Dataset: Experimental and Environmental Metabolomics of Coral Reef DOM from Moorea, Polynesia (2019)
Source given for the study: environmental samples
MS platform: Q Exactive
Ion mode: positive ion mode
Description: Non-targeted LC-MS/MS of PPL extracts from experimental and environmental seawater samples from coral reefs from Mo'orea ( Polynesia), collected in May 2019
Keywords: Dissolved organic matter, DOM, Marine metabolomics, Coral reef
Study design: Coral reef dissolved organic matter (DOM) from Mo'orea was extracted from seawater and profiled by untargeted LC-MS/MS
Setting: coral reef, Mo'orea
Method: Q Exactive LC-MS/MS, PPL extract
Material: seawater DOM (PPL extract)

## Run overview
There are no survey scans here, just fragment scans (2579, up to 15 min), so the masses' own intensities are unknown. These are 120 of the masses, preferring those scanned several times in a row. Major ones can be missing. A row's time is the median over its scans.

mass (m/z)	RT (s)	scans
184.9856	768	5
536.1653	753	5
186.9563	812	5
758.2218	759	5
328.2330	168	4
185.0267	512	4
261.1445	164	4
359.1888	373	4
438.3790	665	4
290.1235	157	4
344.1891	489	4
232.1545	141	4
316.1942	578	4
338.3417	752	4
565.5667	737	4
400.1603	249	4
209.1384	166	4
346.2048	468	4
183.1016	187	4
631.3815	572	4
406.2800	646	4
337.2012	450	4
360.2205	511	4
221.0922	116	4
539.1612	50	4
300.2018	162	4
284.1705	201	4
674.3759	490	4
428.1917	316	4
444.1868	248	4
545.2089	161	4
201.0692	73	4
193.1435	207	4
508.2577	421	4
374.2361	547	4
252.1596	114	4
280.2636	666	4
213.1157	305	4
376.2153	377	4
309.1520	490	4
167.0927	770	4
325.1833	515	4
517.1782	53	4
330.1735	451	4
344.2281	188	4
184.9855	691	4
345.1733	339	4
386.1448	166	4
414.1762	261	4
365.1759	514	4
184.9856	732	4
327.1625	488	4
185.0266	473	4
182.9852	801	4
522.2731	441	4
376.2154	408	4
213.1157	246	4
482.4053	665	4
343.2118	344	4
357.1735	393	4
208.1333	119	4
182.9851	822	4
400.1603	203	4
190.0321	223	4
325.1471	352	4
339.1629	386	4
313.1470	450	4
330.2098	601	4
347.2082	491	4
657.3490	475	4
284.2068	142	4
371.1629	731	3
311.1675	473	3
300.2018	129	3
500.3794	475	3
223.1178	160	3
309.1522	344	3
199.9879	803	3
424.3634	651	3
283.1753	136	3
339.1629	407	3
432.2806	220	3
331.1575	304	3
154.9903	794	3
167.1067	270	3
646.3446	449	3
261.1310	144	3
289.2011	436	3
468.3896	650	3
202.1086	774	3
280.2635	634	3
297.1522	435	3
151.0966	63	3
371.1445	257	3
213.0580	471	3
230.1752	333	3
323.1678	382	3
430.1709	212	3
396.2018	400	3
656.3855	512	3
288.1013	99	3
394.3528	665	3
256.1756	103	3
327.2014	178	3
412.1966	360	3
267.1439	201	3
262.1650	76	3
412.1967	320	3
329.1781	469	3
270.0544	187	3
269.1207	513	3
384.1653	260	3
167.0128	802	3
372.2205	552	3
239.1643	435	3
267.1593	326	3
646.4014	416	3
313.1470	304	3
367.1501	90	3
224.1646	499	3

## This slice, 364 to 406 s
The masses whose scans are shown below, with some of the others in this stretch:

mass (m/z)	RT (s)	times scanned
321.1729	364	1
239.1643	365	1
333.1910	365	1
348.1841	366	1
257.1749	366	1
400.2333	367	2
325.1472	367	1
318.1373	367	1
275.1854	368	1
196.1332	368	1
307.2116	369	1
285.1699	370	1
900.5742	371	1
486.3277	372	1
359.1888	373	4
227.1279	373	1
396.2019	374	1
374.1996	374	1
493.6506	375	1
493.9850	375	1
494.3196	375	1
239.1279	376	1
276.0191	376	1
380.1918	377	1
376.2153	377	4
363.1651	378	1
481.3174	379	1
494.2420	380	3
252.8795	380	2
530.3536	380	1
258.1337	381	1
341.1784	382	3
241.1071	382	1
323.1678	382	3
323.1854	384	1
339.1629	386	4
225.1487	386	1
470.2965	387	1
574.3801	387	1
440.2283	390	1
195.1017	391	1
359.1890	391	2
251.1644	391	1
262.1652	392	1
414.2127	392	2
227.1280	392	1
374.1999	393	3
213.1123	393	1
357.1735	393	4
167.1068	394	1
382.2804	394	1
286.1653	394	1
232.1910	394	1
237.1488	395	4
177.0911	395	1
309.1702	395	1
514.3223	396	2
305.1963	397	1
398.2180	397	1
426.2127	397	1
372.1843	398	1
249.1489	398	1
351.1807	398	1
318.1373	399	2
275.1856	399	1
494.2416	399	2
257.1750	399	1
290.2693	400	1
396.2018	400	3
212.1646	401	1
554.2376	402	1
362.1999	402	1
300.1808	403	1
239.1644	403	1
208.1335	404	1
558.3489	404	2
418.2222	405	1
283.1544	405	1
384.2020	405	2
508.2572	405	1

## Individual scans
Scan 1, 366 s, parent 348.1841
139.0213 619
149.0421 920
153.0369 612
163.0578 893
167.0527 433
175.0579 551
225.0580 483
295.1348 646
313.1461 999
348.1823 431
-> Mass differences fit H2O + NH3 to 313.1461.

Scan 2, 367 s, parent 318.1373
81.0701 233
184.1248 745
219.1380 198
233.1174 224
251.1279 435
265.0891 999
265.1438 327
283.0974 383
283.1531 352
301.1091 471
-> Ion formula probably C14H24NO5S+. A better scan would help confirm this. Confidence 0.82.
Peak formulas, by exact mass: 81.0701 = C6H9+; 219.1380 = C14H19O2+; 233.1174 = C14H17O3+; 251.1279 = C14H19O4+; 265.0891 = C14H17O3S+ loss of 2 H2O + NH3

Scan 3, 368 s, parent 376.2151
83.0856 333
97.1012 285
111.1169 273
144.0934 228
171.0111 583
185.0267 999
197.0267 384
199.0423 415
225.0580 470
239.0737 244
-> Ion C18H34NO5S+, likely [M+NH4]+ of C18H30O5S; structure open. Confidence 0.94.
Peak formulas, by exact mass: 83.0856 = C6H11+; 97.1012 = C7H13+; 111.1169 = C8H15+; 144.0934 = C11H12+•; 171.0111 = C7H7O3S+; 185.0267 = C8H9O3S+; 197.0267 = C9H9O3S+; 199.0423 = C9H11O3S+

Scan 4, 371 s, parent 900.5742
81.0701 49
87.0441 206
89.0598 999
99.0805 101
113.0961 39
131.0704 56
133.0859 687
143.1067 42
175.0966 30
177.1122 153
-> Ion formula probably C40H86NO20+. Confidence 0.51.
Peak formulas, by exact mass: 81.0701 = C6H9+; 87.0441 = C4H7O2+; 89.0598 = C4H9O2+; 99.0805 = C6H11O+; 131.0704 = C6H11O3+; 133.0859 = C6H13O3+; 143.1067 = C8H15O2+; 177.1122 = C8H17O4+

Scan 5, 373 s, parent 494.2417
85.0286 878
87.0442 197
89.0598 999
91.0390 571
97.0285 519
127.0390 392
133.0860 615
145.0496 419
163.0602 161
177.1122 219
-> Ion C22H40NO9S+, likely [M+NH4]+ of C22H36O9S; structure open. Confidence 0.87.
Possible structures for C22H36O9S [M+NH4]+ (probability): O=S(=O)(O)c1ccc(CCCCCCCCCCOC2OC(CO)C(O)C(O)C2O)cc1 (in silico): 0.10; other: 0.90
Peak formulas, by exact mass: 85.0286 = C4H5O2+; 87.0442 = C4H7O2+; 89.0598 = C4H9O2+; 91.0390 = C3H7O3+; 97.0285 = C5H5O2+; 127.0390 = C6H7O3+; 133.0860 = C6H13O3+; 145.0496 = C6H9O4+; 163.0602 = C6H11O5+; 177.1122 = C8H17O4+

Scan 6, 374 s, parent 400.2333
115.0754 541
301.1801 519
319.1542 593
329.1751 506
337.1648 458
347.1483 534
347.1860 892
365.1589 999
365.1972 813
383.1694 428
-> Ion C20H34NO7+, likely [M+NH4]+ of C20H30O7; structure open. Confidence 0.90.
Peak formulas, by exact mass: 115.0754 = C6H11O2+; 301.1801 = C19H25O3+; 319.1542 = C18H23O5+; 329.1751 = C20H25O4+; 337.1648 = C18H25O6+; 347.1860 = C20H27O5+ loss of 2 H2O + NH3; 365.1972 = C20H29O6+ loss of H2O + NH3

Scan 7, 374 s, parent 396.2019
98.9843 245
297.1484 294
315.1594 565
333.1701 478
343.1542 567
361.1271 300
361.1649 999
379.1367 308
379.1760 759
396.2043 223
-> Ion C20H30NO7+, likely [M+NH4]+ of C20H26O7; structure open. Confidence 0.97.
Peak formulas, by exact mass: 297.1484 = C19H21O3+; 315.1594 = C19H23O4+; 333.1701 = C19H25O5+ loss of CH5NO2; 343.1542 = C20H23O5+ loss of 2 H2O + NH3; 361.1649 = C20H25O6+ loss of H2O + NH3; 379.1760 = C20H27O7+ loss of NH3; 396.2043 = C20H30NO7+ precursor

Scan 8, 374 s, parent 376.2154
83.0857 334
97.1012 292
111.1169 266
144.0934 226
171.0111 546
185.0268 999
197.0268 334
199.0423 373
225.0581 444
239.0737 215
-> Ion C18H34NO5S+, likely [M+NH4]+ of C18H30O5S; structure open. Confidence 0.94.
Peak formulas, by exact mass: 83.0857 = C6H11+; 97.1012 = C7H13+; 111.1169 = C8H15+; 144.0934 = C11H12+•; 171.0111 = C7H7O3S+; 185.0268 = C8H9O3S+; 197.0268 = C9H9O3S+; 199.0423 = C9H11O3S+

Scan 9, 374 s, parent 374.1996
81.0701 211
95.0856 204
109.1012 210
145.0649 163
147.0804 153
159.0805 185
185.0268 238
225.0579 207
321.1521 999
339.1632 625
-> Ion C18H32NO5S+, likely [M+NH4]+ of C18H28O5S; structure open. Confidence 0.95.
Peak formulas, by exact mass: 81.0701 = C6H9+; 95.0856 = C7H11+; 109.1012 = C8H13+; 145.0649 = C10H9O+; 147.0804 = C10H11O+; 159.0805 = C11H11O+; 185.0268 = C8H9O3S+; 321.1521 = C18H25O3S+ loss of 2 H2O + NH3; 339.1632 = C18H27O4S+ loss of H2O + NH3

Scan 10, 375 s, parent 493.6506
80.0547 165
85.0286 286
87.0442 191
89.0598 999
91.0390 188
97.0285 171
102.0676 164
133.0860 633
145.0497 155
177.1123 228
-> By mass alone: 145.0497 C6H9O4+, 133.0860 C6H13O3+, 97.0285 C5H5O2+, 91.0390 C3H7O3+, 89.0598 C4H9O2+, 87.0442 C4H7O2+, 85.0286 C4H5O2+. Often a marker: 133.0860 (polyethylene glycol unit), 89.0598 (polyethylene glycol unit); isomers are possible.

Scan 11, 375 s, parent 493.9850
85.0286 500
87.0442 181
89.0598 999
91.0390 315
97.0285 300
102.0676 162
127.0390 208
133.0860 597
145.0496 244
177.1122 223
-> By mass alone: 145.0496 C6H9O4+, 133.0860 C6H13O3+, 127.0390 C6H7O3+, 97.0285 C5H5O2+, 91.0390 C3H7O3+, 89.0598 C4H9O2+, 87.0442 C4H7O2+, 85.0286 C4H5O2+. Often a marker: 133.0860 (polyethylene glycol unit), 89.0598 (polyethylene glycol unit); isomers are possible. Formula candidates: C13H13NNaO16S+, score 0.12.

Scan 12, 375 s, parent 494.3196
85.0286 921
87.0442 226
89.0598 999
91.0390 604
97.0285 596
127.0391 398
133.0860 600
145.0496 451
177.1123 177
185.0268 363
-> By mass alone: 145.0496 C6H9O4+, 133.0860 C6H13O3+, 127.0391 C6H7O3+, 97.0285 C5H5O2+, 91.0390 C3H7O3+, 89.0598 C4H9O2+, 87.0442 C4H7O2+, 85.0286 C4H5O2+. Often a marker: 133.0860 (polyethylene glycol unit), 89.0598 (polyethylene glycol unit); isomers are possible.

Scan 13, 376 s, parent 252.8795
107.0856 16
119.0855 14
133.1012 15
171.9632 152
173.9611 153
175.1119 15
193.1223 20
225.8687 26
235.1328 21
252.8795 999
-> Likely inorganic or metal-containing ion. A better scan would help confirm this. Confidence 0.78.

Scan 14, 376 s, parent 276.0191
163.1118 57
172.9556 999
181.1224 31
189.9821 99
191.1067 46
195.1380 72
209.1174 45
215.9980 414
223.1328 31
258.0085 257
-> Ion C11H12Cl2NO3+, likely [M+H]+ of C11H11Cl2NO3; structure open. Confidence 1.00.
Possible structures for C11H11Cl2NO3 [M+H]+ (probability): 3-[(2,4-dichlorobenzoyl)amino]butanoic acid, CC(CC(=O)O)NC(=O)c1ccc(Cl)cc1Cl: 0.06; 3-[(2,6-dichlorobenzoyl)amino]butanoic acid, CC(CC(=O)O)NC(=O)c1c(Cl)cccc1Cl: 0.04; other: 0.90
Peak formulas, by exact mass: 172.9556 = C7H3Cl2O+; 189.9821 = C7H6Cl2NO+ loss of C4H6O2; 215.9980 = C9H8Cl2NO+ loss of C2H4O2; 258.0085 = C11H10Cl2NO2+ loss of H2O

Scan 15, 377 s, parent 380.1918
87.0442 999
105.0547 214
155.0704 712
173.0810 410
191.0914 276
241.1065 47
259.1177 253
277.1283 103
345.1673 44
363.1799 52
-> [M+NH4]+ of C16H26O9, probably CC(O)CC(=O)OC(C)CC(=O)OC(C)CC(=O)OC(C)CC(=O)O. Confidence 0.71.
Possible structures for C16H26O9 [M+NH4]+ (probability): CC(O)CC(=O)OC(C)CC(=O)OC(C)CC(=O)OC(C)CC(=O)O: 0.71; other: 0.29
Peak formulas, by exact mass: 87.0442 = C4H7O2+; 105.0547 = C4H9O3+; 155.0704 = C8H11O3+; 173.0810 = C8H13O4+; 191.0914 = C8H15O5+; 259.1177 = C12H19O6+; 277.1283 = C12H21O7+

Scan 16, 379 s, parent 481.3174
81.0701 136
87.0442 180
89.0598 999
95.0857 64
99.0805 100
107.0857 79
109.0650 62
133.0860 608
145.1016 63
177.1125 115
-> By mass alone: 145.1016 C11H13+, 133.0860 C6H13O3+, 109.0650 C7H9O+, 107.0857 C8H11+, 99.0805 C6H11O+, 95.0857 C7H11+, 89.0598 C4H9O2+, 87.0442 C4H7O2+, 81.0701 C6H9+. Often a marker: 133.0860 (polyethylene glycol unit), 89.0598 (polyethylene glycol unit); isomers are possible. Formula candidates: C27H45O7+, score 0.36.

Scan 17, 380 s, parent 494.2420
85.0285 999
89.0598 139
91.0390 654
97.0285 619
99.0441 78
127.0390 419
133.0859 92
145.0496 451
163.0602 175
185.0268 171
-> Ion C22H40NO9S+, likely [M+NH4]+ of C22H36O9S; structure open. Confidence 0.91.
Possible structures for C22H36O9S [M+NH4]+ (probability): O=S(=O)(O)c1ccc(CCCCCCCCCCOC2OC(CO)C(O)C(O)C2O)cc1 (in silico): 0.10; other: 0.90
Peak formulas, by exact mass: 85.0285 = C4H5O2+; 89.0598 = C4H9O2+; 91.0390 = C3H7O3+; 97.0285 = C5H5O2+; 99.0441 = C5H7O2+; 127.0390 = C6H7O3+; 133.0859 = C6H13O3+; 145.0496 = C6H9O4+; 163.0602 = C6H11O5+; 185.0268 = C8H9O3S+

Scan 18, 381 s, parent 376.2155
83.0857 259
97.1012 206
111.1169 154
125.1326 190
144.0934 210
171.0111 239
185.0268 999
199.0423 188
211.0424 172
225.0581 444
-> Ion C18H34NO5S+, likely [M+NH4]+ of C18H30O5S; structure open. Confidence 0.94.
Peak formulas, by exact mass: 83.0857 = C6H11+; 97.1012 = C7H13+; 111.1169 = C8H15+; 125.1326 = C9H17+; 144.0934 = C11H12+•; 171.0111 = C7H7O3S+; 185.0268 = C8H9O3S+; 199.0423 = C9H11O3S+

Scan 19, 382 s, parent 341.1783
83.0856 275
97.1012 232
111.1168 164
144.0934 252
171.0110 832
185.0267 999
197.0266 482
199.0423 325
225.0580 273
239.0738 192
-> Ion formula probably C18H29O4S+. Confidence 0.55.
Peak formulas, by exact mass: 83.0856 = C6H11+; 97.1012 = C7H13+; 111.1168 = C8H15+; 144.0934 = C11H12+•; 171.0110 = C7H7O3S+; 185.0267 = C8H9O3S+; 197.0266 = C9H9O3S+; 199.0423 = C9H11O3S+; 225.0580 = C11H13O3S+; 239.0738 = C12H15O3S+

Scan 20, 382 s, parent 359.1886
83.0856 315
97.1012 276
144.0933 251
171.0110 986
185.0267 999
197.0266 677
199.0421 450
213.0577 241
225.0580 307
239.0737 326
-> This mass peaks at the same time as that of scan 3, and the two masses fit one molecule, C18H30O5S, as [M+NH4]+ there and [M+H]+ here. From this scan alone: Likely iron adduct ion: FeC17H35O4+. Confidence 0.63.

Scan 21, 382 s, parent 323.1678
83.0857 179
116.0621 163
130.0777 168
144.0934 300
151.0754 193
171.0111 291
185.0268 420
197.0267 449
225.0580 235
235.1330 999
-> This mass peaks at the same time as that of scan 3, and together they fit one molecule, C18H30O5S, as [M+NH4]+ there and [M+H-2H2O]+ here. From this scan alone: Formula candidates: C18H27O3S+, score 0.89. Under C18H27O3S+: fragments: 235.1330 C14H19O3+, 225.0580 C11H13O3S+, 197.0267 C9H9O3S+, 185.0268 C8H9O3S+, 171.0111 C7H7O3S+, 151.0754 C9H11O2+, 83.0857 C6H11+.

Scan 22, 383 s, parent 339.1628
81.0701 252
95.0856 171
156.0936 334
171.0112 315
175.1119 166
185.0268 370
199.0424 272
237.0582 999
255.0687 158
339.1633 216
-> Formula only (level 4): ion C18H27O4S+; adduct uncertain.
Peak formulas, by exact mass: 81.0701 = C6H9+; 95.0856 = C7H11+; 156.0936 = C12H12+•; 171.0112 = C7H7O3S+; 175.1119 = C12H15O+; 185.0268 = C8H9O3S+; 199.0424 = C9H11O3S+; 237.0582 = C12H13O3S+; 255.0687 = C12H15O4S+ loss of C6H12; 339.1633 = C18H27O4S+ precursor

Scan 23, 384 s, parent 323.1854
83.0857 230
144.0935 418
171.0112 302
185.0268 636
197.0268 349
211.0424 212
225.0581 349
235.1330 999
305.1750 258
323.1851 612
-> Composition C18H27O5+; not identified further. A better scan would help confirm this. Confidence 0.97.
Peak formulas, by exact mass: 83.0857 = C6H11+; 144.0935 = C11H12+•; 235.1330 = C14H19O3+ loss of C4H8O2; 305.1750 = C18H25O4+ loss of H2O; 323.1851 = C18H27O5+ precursor

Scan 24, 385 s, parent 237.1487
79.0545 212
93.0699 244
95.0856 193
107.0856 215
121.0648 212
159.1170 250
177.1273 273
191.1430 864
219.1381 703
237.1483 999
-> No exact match. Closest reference: ilicic acid, C=C(C(=O)O)C1CCC2(C)CCCC(C)(O)C2C1 ([M+H-H2O]+ 235.1693), shifted by +1.9793 (+O -CH2). That gives C14H21O3+. Treat the relationship as a lead only.
Peak formulas, by exact mass: 79.0545 = C6H7+; 93.0699 = C7H9+; 95.0856 = C7H11+; 107.0856 = C8H11+; 121.0648 = C8H9O+; 159.1170 = C12H15+ loss of C2H6O3; 177.1273 = C12H17O+ loss of C2H4O2; 191.1430 = C13H19O+ loss of CH2O2; 219.1381 = C14H19O2+ loss of H2O; 237.1483 = C14H21O3+ precursor

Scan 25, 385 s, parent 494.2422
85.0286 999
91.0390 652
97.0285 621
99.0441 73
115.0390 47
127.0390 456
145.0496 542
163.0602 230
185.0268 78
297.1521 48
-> Ion C22H40NO9S+, likely [M+NH4]+ of C22H36O9S; structure open. Confidence 0.91.
Possible structures for C22H36O9S [M+NH4]+ (probability): O=S(=O)(O)c1ccc(CCCCCCCCCCOC2OC(CO)C(O)C(O)C2O)cc1 (in silico): 0.10; other: 0.90
Peak formulas, by exact mass: 85.0286 = C4H5O2+; 91.0390 = C3H7O3+; 97.0285 = C5H5O2+; 99.0441 = C5H7O2+; 115.0390 = C5H7O3+; 127.0390 = C6H7O3+; 145.0496 = C6H9O4+; 163.0602 = C6H11O5+; 185.0268 = C8H9O3S+; 297.1521 = C16H25O3S+

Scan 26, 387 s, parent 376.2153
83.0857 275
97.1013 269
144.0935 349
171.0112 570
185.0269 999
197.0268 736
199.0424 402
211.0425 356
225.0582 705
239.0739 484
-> Ion C18H34NO5S+, likely [M+NH4]+ of C18H30O5S; structure open. Confidence 0.93.
Peak formulas, by exact mass: 83.0857 = C6H11+; 97.1013 = C7H13+; 144.0935 = C11H12+•; 171.0112 = C7H7O3S+; 185.0269 = C8H9O3S+; 197.0268 = C9H9O3S+; 199.0424 = C9H11O3S+

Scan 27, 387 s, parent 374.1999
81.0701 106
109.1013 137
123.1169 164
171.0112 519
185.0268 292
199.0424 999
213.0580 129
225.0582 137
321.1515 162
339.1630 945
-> Ion C18H32NO5S+, likely [M+NH4]+ of C18H28O5S; structure open. Confidence 0.96.
Peak formulas, by exact mass: 81.0701 = C6H9+; 109.1013 = C8H13+; 123.1169 = C9H15+; 171.0112 = C7H7O3S+; 185.0268 = C8H9O3S+; 199.0424 = C9H11O3S+; 213.0580 = C10H13O3S+; 321.1515 = C18H25O3S+ loss of 2 H2O + NH3; 339.1630 = C18H27O4S+ loss of H2O + NH3

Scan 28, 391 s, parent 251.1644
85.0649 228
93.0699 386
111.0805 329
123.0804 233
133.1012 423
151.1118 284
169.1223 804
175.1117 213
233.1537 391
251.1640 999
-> Composition C15H23O3+; not identified further. Confidence 1.00.
Peak formulas, by exact mass: 85.0649 = C5H9O+; 93.0699 = C7H9+; 111.0805 = C7H11O+; 123.0804 = C8H11O+; 133.1012 = C10H13+; 151.1118 = C10H15O+; 169.1223 = C10H17O2+ loss of C5H6O; 175.1117 = C12H15O+ loss of C3H8O2; 233.1537 = C15H21O2+ loss of H2O; 251.1640 = C15H23O3+ precursor

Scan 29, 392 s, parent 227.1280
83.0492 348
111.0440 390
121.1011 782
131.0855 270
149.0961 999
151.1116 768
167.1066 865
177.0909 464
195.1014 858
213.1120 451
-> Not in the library, but it fragments like Methyl jasmonate (CCC=CCC1C(=O)CCC1CC(=O)OC) offset by +1.9793 = +O -CH2. Ion C12H19O4+, neutral C12H18O4. The link is tentative.
Peak formulas, by exact mass: 83.0492 = C5H7O+; 111.0440 = C6H7O2+; 121.1011 = C9H13+; 131.0855 = C10H11+; 149.0961 = C10H13O+ loss of C2H6O3; 151.1116 = C10H15O+ loss of C2H4O3; 167.1066 = C10H15O2+ loss of C2H4O2; 177.0909 = C11H13O2+; 195.1014 = C11H15O3+ loss of CH4O

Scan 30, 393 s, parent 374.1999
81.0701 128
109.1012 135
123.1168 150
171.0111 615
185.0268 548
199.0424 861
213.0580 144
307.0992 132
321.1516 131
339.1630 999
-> Ion C18H32NO5S+, likely [M+NH4]+ of C18H28O5S; structure open. Confidence 0.94.
Peak formulas, by exact mass: 81.0701 = C6H9+; 109.1012 = C8H13+; 123.1168 = C9H15+; 171.0111 = C7H7O3S+; 185.0268 = C8H9O3S+; 199.0424 = C9H11O3S+; 213.0580 = C10H13O3S+; 321.1516 = C18H25O3S+ loss of 2 H2O + NH3; 339.1630 = C18H27O4S+ loss of H2O + NH3

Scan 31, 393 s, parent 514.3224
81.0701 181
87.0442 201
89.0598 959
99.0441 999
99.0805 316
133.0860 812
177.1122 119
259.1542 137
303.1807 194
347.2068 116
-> Ion C23H48NO11+, likely [M+NH4]+ of C23H44O11; structure open. Confidence 0.96.
Peak formulas, by exact mass: 81.0701 = C6H9+; 87.0442 = C4H7O2+; 89.0598 = C4H9O2+; 99.0441 = C5H7O2+; 99.0805 = C6H11O+; 133.0860 = C6H13O3+; 177.1122 = C8H17O4+; 259.1542 = C13H23O5+

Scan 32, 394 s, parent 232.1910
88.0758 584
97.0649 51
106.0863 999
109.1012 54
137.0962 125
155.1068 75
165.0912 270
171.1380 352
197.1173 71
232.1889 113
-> Tentatively N,N-bis(2-hydroxyethyl)octanamide, CCCCCCCC(=O)N(CCO)CCO (C12H25NO3, [M+H]+). Confidence 0.61.
Possible structures for C12H25NO3 [M+H]+ (probability): N,N-bis(2-hydroxyethyl)octanamide, CCCCCCCC(=O)N(CCO)CCO: 0.61; other: 0.39
Peak formulas, by exact mass: 88.0758 = C4H10NO+; 97.0649 = C6H9O+; 106.0863 = C4H12NO2+; 109.1012 = C8H13+; 137.0962 = C9H13O+; 155.1068 = C9H15O2+; 171.1380 = C10H19O2+ loss of C2H7NO; 232.1889 = C12H26NO3+ precursor

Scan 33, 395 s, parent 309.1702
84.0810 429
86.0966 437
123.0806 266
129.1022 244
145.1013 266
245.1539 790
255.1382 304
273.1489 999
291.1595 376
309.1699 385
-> Mass differences fit H2O to 291.1595, 2 H2O to 273.1489, 3 H2O to 255.1382, CH2O2 + H2O to 245.1539. By mass alone: 145.1013 C11H13+, 129.1022 C6H13N2O+, 123.0806 C8H11O+, 86.0966 C5H12N+, 84.0810 C5H10N+. Often a marker: 86.0966 (leucine or isoleucine immonium), 84.0810 (lysine or pipecolate immonium); isomers are possible.

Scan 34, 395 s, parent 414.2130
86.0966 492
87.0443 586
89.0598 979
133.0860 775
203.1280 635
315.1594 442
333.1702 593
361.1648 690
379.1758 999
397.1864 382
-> Composition C20H32NO8+; not identified further. Confidence 1.00.
Peak formulas, by exact mass: 87.0443 = C4H7O2+; 89.0598 = C4H9O2+; 133.0860 = C6H13O3+; 203.1280 = C10H19O4+; 315.1594 = C19H23O4+; 333.1702 = C19H25O5+; 361.1648 = C20H25O6+ loss of 2 H2O + NH3; 379.1758 = C20H27O7+ loss of H2O + NH3; 397.1864 = C20H29O8+ loss of NH3

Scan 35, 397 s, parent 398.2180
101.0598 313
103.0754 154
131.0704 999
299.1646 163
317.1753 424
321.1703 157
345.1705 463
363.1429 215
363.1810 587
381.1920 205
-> Ion C20H32NO7+, likely [M+NH4]+ of C20H28O7; structure open. Confidence 0.90.
Peak formulas, by exact mass: 101.0598 = C5H9O2+; 103.0754 = C5H11O2+; 131.0704 = C6H11O3+; 299.1646 = C19H23O3+; 317.1753 = C19H25O4+; 321.1703 = C18H25O5+ loss of C2H7NO2; 345.1705 = C20H25O5+ loss of 2 H2O + NH3; 363.1810 = C20H27O6+ loss of H2O + NH3; 381.1920 = C20H29O7+ loss of NH3

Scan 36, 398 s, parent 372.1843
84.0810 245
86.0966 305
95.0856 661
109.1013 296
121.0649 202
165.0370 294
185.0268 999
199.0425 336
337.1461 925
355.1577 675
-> Ion formula probably C18H30NO5S+. Confidence 0.60.
Peak formulas, by exact mass: 84.0810 = C5H10N+; 86.0966 = C5H12N+; 95.0856 = C7H11+; 109.1013 = C8H13+; 121.0649 = C8H9O+; 165.0370 = C9H9OS+; 185.0268 = C8H9O3S+; 199.0425 = C9H11O3S+; 355.1577 = C18H27O5S+ loss of NH3

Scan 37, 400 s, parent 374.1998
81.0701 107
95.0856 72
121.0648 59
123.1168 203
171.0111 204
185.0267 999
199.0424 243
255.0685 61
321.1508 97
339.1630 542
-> Ion C18H32NO5S+, likely [M+NH4]+ of C18H28O5S; structure open. Confidence 0.94.
Peak formulas, by exact mass: 81.0701 = C6H9+; 95.0856 = C7H11+; 121.0648 = C8H9O+; 123.1168 = C9H15+; 171.0111 = C7H7O3S+; 185.0267 = C8H9O3S+; 199.0424 = C9H11O3S+; 339.1630 = C18H27O4S+ loss of H2O + NH3

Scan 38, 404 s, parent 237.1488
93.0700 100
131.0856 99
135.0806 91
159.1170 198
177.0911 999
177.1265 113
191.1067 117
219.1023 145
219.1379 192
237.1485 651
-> Composition C14H21O3+; not identified further. Confidence 1.00.
Peak formulas, by exact mass: 93.0700 = C7H9+; 131.0856 = C10H11+; 135.0806 = C9H11O+; 159.1170 = C12H15+ loss of C2H6O3; 177.0911 = C11H13O2+ loss of C3H8O; 191.1067 = C12H15O2+ loss of C2H6O; 219.1379 = C14H19O2+ loss of H2O; 237.1485 = C14H21O3+ precursor

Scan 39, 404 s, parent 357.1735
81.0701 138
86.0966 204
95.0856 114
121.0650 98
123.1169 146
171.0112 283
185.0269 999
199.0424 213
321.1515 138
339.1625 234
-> This mass peaks at the same time as that of scan 27, and together they fit one molecule, C18H28O5S, as [M+NH4]+ there and [M+H]+ here. From this scan alone: Mass differences fit H2O to 339.1625, 2 H2O to 321.1515. By mass alone: 123.1169 C9H15+, 121.0650 C8H9O+, 95.0856 C7H11+, 86.0966 C5H12N+, 81.0701 C6H9+. Often a marker: 86.0966 (leucine or isoleucine immonium); isomers are possible.

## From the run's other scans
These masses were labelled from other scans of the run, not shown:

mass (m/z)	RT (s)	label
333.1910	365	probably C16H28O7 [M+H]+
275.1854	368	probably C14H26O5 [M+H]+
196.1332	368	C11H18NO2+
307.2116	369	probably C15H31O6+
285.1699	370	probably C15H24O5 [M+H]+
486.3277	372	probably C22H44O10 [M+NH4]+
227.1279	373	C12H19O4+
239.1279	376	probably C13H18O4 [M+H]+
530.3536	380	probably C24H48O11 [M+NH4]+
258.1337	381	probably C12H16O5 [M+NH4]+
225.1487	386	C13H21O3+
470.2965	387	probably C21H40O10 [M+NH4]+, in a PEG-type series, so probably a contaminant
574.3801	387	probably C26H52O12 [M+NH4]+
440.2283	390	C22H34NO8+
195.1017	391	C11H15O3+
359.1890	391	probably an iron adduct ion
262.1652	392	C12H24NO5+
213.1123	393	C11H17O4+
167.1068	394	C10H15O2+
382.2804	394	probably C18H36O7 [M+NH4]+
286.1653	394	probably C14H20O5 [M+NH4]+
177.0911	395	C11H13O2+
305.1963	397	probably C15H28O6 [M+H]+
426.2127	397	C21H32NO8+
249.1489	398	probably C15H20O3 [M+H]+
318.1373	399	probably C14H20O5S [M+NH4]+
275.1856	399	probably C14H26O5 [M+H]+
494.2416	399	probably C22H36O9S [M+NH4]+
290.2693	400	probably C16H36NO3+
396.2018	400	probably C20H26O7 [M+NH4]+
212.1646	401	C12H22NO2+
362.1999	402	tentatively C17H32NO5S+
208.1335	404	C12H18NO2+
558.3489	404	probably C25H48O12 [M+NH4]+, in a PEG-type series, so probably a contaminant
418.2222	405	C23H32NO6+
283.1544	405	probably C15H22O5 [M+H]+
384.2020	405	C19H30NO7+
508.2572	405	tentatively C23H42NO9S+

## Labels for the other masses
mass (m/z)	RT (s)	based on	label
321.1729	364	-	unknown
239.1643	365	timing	probably [M+H-2H2O]+ of the molecule that gives 275.1854 (C14H26O5)
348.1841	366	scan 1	unknown
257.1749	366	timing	probably [M+H-H2O]+ of the molecule that gives 275.1854 (C14H26O5)
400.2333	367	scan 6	probably C20H30O7 [M+NH4]+
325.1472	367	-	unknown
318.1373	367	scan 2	tentatively C14H24NO5S+
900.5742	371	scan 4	tentatively C40H86NO20+, in a PEG-type series, so probably a contaminant
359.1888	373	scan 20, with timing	probably [M+H]+ of the molecule that gives 376.2153 (C18H30O5S)
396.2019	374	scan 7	probably C20H26O7 [M+NH4]+
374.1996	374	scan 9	probably C18H28O5S [M+NH4]+
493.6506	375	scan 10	unknown
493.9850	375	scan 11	unknown
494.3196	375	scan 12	unknown
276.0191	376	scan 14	probably C11H11Cl2NO3 [M+H]+
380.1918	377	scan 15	likely CC(O)CC(=O)OC(C)CC(=O)OC(C)CC(=O)OC(C)CC(=O)O, C16H26O9 [M+NH4]+
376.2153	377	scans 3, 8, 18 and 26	probably C18H30O5S [M+NH4]+
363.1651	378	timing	probably [M+H]+ of the molecule that gives 380.1918 (C16H26O9)
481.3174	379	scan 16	unknown
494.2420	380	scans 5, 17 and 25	probably C22H36O9S [M+NH4]+
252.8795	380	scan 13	probably an inorganic or metal-containing ion
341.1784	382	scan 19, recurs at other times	tentatively C18H29O4S+ (perhaps background, or a peak's tail)
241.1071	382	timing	probably [M+H]+ of the molecule that gives 258.1337 (C12H16O5)
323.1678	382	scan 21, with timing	probably [M+H-2H2O]+ of the molecule that gives 376.2153 (C18H30O5S)
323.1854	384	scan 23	probably C18H27O5+
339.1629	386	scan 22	C18H27O4S+
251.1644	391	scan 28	C15H23O3+
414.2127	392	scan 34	C20H32NO8+
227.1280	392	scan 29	C12H19O4+
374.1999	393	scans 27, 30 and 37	probably C18H28O5S [M+NH4]+
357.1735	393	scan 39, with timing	probably [M+H]+ of the molecule that gives 374.1999 (C18H28O5S)
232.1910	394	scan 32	tentatively N,N-bis(2-hydroxyethyl)octanamide, C12H25NO3 [M+H]+, usually a lab contaminant
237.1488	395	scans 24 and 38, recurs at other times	C14H21O3+ (perhaps background, or a peak's tail)
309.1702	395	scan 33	unknown
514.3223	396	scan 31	probably C23H44O11 [M+NH4]+, in a PEG-type series, so probably a contaminant
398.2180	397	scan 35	probably C20H28O7 [M+NH4]+
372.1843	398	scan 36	tentatively C18H30NO5S+
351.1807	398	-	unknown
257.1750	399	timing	probably [M+H-H2O]+ of the molecule that gives 275.1856 (C14H26O5)
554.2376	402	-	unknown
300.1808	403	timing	probably [M+NH4]+ of the molecule that gives 283.1544 (C15H22O5)
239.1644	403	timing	probably [M+H-2H2O]+ of the molecule that gives 275.1856 (C14H26O5)

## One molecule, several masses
- At 368 s, 3 masses probably come from one molecule, C14H26O5: 275.1854 [M+H]+, 257.1749 [M+H-H2O]+ and 239.1643 [M+H-2H2O]+.
- At 377 s, 2 masses probably come from one molecule, likely CC(O)CC(=O)OC(C)CC(=O)OC(C)CC(=O)OC(C)CC(=O)O (C16H26O9): 380.1918 [M+NH4]+ and 363.1651 [M+H]+.
- At 377 s, 3 masses probably come from one molecule, C18H30O5S: 376.2153 [M+NH4]+, 359.1888 [M+H]+ and 323.1678 [M+H-2H2O]+.
- At 381 s, 2 masses probably come from one molecule, C12H16O5: 258.1337 [M+NH4]+ and 241.1071 [M+H]+.
- At 393 s, 2 masses probably come from one molecule, C18H28O5S: 374.1999 [M+NH4]+ and 357.1735 [M+H]+.
- At 399 s, 3 masses probably come from one molecule, C14H26O5: 275.1856 [M+H]+, 257.1750 [M+H-H2O]+ and 239.1644 [M+H-2H2O]+.
- At 405 s, 2 masses probably come from one molecule, C15H22O5: 283.1544 [M+H]+ and 300.1808 [M+NH4]+.